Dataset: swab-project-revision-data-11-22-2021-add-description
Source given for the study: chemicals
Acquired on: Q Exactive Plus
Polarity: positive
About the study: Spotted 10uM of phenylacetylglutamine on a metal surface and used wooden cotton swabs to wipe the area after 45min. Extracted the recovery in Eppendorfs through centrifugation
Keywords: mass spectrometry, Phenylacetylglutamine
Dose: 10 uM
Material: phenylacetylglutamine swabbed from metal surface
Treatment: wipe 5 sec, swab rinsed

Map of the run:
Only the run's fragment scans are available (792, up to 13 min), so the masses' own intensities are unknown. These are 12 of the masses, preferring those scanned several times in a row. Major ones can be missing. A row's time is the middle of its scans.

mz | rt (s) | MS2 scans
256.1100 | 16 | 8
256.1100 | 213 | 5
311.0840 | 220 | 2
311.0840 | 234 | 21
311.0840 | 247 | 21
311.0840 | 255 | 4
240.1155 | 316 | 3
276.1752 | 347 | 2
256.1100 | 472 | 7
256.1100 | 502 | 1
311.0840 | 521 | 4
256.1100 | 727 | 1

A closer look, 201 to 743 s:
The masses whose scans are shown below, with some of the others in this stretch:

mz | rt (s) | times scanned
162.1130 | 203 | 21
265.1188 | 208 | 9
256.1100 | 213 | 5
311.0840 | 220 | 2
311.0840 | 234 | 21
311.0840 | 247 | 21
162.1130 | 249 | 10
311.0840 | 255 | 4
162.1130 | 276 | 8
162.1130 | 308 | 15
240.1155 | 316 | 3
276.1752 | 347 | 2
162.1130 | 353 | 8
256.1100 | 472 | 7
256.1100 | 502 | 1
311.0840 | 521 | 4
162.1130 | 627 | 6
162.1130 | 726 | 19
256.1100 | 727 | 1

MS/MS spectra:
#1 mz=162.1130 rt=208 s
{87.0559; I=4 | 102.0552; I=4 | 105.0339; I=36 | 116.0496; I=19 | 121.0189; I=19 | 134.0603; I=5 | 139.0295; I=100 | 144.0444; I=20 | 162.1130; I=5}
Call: Tentative composition C7H16NO3+.

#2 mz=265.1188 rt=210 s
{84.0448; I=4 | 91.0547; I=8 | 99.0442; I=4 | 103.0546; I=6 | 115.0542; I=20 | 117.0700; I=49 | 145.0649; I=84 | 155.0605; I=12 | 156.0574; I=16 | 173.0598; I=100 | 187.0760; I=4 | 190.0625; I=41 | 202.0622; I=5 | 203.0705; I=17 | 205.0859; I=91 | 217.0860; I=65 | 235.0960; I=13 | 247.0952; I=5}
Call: Likely formula C13H16N2O4 ([M+H]+, ion C13H17N2O4+). Confidence 0.76.
Peak assignments:
- 84.0448 C4H6NO+ (C9H11NO3 lost)
- 91.0547 C7H7+ (C6H10N2O4 lost)
- 99.0442 C5H7O2+ (C8H10N2O2 lost)
- 103.0546 C8H7+ (C5H10N2O4 lost)
- 115.0542 C9H7+ (C4H10N2O4 lost)
- 117.0700 C9H9+ (C4H8N2O4 lost)
- 145.0649 C10H9O+ (C3H8N2O3 lost)
- 155.0605 C10H7N2+
- 156.0574 C11H8O+•
- 173.0598 C11H9O2+ (C2H8N2O2 lost)
- 187.0760 C12H11O2+ (CH6N2O2 lost)
- 190.0625 C11H10O3+•
- 203.0705 C12H11O3+ (CH6N2O lost)
- 205.0859 C12H13O3+ (CH4N2O lost)

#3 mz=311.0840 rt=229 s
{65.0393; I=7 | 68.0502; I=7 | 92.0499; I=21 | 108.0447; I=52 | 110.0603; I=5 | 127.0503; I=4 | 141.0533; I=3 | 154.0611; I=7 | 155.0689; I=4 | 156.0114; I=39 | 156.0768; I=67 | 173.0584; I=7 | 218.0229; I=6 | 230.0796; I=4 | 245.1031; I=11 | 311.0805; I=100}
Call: [M+H]+ of C12H14N4O4S; probably Sulfadimethoxine, COc1cc(NS(=O)(=O)c2ccc(N)cc2)nc(OC)n1 or a near isomer. Confidence 0.78.
Peak assignments:
- 65.0393 C5H5+
- 68.0502 C4H6N+
- 92.0499 C6H6N+
- 108.0447 C6H6NO+
- 110.0603 C6H8NO+
- 127.0503 C5H7N2O2+ (C7H8N2O2S lost)
- 154.0611 C6H8N3O2+ (C6H7NO2S lost)
- 156.0114 C6H6NO2S+ (C6H9N3O2 lost)
- 156.0768 C6H10N3O2+ (C6H5NO2S lost)
- 173.0584 C9H7N3O+•
- 218.0229 C6H8N3O4S+ (C6H7N lost)
- 245.1031 C12H13N4O2+ (H2O2S lost)
- 311.0805 C12H15N4O4S+ (precursor)
Possible structures for C12H14N4O4S [M+H]+ (probability):
- Sulfadimethoxine, COc1cc(NS(=O)(=O)c2ccc(N)cc2)nc(OC)n1 0.37
- Sulfadoxine, COc1ncnc(NS(=O)(=O)c2ccc(N)cc2)c1OC 0.11
- sulphamoprine, COc1cc(OC)nc(NS(=O)(=O)c2ccc(N)cc2)n1 0.04
- not listed 0.48

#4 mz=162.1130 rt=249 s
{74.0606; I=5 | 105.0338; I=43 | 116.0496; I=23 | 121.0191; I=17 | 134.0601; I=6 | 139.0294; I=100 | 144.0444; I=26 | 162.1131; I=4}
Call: Tentative composition C7H16NO3+. The call may need more than this one scan.

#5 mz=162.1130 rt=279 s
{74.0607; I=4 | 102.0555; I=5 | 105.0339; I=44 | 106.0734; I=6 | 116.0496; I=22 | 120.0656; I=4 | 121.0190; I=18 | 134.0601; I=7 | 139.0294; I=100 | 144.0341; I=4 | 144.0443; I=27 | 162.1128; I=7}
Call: Tentative composition C7H16NO3+.

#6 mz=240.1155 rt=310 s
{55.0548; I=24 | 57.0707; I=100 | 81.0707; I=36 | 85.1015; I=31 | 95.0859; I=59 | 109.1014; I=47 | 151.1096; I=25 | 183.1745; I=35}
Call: Tentative composition C13H19ClNO+. Confidence 0.54.
Peak assignments:
- 55.0548 C4H7+ (C9H12ClNO lost)
- 57.0707 C4H9+ (C9H10ClNO lost)
- 81.0707 C6H9+ (C7H10ClNO lost)
- 85.1015 C6H13+ (C7H6ClNO lost)
- 95.0859 C7H11+ (C6H8ClNO lost)
- 109.1014 C8H13+ (C5H6ClNO lost)

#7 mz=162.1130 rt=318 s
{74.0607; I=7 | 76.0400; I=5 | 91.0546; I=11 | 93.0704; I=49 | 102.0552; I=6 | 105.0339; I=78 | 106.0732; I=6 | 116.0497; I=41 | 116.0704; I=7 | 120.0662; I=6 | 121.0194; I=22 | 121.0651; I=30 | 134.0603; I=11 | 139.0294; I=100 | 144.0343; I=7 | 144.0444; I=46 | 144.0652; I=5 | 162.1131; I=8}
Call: Tentative composition C7H16NO3+.

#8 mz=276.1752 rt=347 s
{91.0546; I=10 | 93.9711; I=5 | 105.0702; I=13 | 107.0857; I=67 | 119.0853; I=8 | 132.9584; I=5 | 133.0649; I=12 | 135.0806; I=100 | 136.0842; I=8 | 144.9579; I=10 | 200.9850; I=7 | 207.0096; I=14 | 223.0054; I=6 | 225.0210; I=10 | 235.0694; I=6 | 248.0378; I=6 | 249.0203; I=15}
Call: Fragments with one fitting formula: 119.0853 C9H11+, 105.0702 C8H9+, 91.0546 C7H7+.

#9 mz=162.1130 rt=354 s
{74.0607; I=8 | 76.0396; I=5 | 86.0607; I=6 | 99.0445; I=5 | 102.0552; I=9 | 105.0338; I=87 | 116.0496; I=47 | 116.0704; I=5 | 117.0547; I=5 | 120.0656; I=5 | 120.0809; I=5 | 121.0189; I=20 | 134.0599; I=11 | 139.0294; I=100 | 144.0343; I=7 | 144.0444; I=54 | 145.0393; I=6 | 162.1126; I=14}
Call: Tentative composition C7H16NO3+.

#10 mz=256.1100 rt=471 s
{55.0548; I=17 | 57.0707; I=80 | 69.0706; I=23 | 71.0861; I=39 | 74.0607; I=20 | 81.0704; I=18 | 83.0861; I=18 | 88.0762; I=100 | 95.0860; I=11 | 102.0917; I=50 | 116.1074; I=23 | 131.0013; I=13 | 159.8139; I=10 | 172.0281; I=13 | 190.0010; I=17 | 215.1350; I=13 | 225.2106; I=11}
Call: Tentative composition C13H19ClNO2+. The call may need more than this one scan. Confidence 0.50.
Peak assignments:
- 55.0548 C4H7+
- 57.0707 C4H9+ (C9H10ClNO2 lost)
- 69.0706 C5H9+ (C8H10ClNO2 lost)
- 71.0861 C5H11+ (C8H8ClNO2 lost)
- 74.0607 C3H8NO+ (C10H11ClO lost)
- 81.0704 C6H9+ (C7H10ClNO2 lost)
- 83.0861 C6H11+ (C7H8ClNO2 lost)
- 88.0762 C4H10NO+ (C9H9ClO lost)
- 95.0860 C7H11+ (C6H8ClNO2 lost)
- 102.0917 C5H12NO+ (C8H7ClO lost)
- 116.1074 C6H14NO+ (C7H5ClO lost)
- 172.0281 C8H9ClO2+•
Possible structures for C13H18ClNO2 [M+H]+ (probability):
- Radafaxine, CC1NC(C)(C)COC1(O)c1cccc(Cl)c1 0.12
- hydroxybupropion, CC(NC(C)(C)CO)C(=O)c1cccc(Cl)c1 0.03
- not listed 0.85

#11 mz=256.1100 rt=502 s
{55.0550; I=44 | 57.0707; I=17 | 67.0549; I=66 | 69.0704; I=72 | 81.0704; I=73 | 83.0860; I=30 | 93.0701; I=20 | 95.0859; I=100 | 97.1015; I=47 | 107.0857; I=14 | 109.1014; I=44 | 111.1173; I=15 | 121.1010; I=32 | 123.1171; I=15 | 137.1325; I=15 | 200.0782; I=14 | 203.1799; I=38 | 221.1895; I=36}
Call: Fragments with one fitting formula: 137.1325 C10H17+, 123.1171 C9H15+, 121.1010 C9H13+, 111.1173 C8H15+, 109.1014 C8H13+, 107.0857 C8H11+, 97.1015 C7H13+, 95.0859 C7H11+, 93.0701 C7H9+, 83.0860 C6H11+, 81.0704 C6H9+.

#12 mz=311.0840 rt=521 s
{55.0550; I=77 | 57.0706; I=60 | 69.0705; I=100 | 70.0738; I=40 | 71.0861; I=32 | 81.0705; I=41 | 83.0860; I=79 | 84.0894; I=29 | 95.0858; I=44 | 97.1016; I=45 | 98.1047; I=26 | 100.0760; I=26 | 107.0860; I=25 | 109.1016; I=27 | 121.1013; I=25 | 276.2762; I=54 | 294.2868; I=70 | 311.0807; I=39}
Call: Fragments with one fitting formula: 109.1016 C8H13+, 107.0860 C8H11+, 100.0760 C5H10NO+, 97.1016 C7H13+, 95.0858 C7H11+, 83.0860 C6H11+.

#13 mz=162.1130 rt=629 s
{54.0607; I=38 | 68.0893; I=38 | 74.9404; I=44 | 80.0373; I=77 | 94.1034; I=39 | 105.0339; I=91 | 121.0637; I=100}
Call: Tentative composition C7H16NO3+. This scan alone may not settle the call.

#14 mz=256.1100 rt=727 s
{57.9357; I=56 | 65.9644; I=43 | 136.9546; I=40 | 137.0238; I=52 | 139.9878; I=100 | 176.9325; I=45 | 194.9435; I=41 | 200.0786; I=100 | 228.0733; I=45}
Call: Likely inorganic or metal-containing ion. This scan alone may not settle the call. Confidence 0.78.

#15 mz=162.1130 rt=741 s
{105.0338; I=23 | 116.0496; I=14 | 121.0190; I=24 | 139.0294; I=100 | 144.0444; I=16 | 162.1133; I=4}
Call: Tentative composition C7H16NO3+.

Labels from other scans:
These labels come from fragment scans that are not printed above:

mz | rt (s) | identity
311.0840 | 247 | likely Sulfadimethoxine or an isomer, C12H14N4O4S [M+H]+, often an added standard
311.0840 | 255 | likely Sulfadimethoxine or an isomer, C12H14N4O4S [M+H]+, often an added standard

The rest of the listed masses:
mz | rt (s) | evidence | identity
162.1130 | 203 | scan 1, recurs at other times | tentatively C7H16NO3+ (perhaps background, or a peak's tail)
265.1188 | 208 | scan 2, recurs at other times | probably C13H16N2O4 [M+H]+ (perhaps background, or a peak's tail)
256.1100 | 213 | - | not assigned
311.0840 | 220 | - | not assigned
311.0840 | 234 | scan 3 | likely Sulfadimethoxine or an isomer, C12H14N4O4S [M+H]+, often an added standard
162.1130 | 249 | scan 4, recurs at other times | tentatively C7H16NO3+ (perhaps background, or a peak's tail)
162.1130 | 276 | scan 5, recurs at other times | tentatively C7H16NO3+ (perhaps background, or a peak's tail)
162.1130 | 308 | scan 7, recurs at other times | tentatively C7H16NO3+ (perhaps background, or a peak's tail)
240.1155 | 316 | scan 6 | tentatively C13H19ClNO+
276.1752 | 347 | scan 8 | not assigned
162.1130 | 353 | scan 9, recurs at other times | tentatively C7H16NO3+ (perhaps background, or a peak's tail)
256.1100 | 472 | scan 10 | tentatively C13H19ClNO2+
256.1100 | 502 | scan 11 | not assigned
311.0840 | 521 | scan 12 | not assigned
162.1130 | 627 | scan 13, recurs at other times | tentatively C7H16NO3+ (perhaps background, or a peak's tail)
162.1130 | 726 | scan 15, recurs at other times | tentatively C7H16NO3+ (perhaps background, or a peak's tail)
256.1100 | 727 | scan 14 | probably an inorganic or metal-containing ion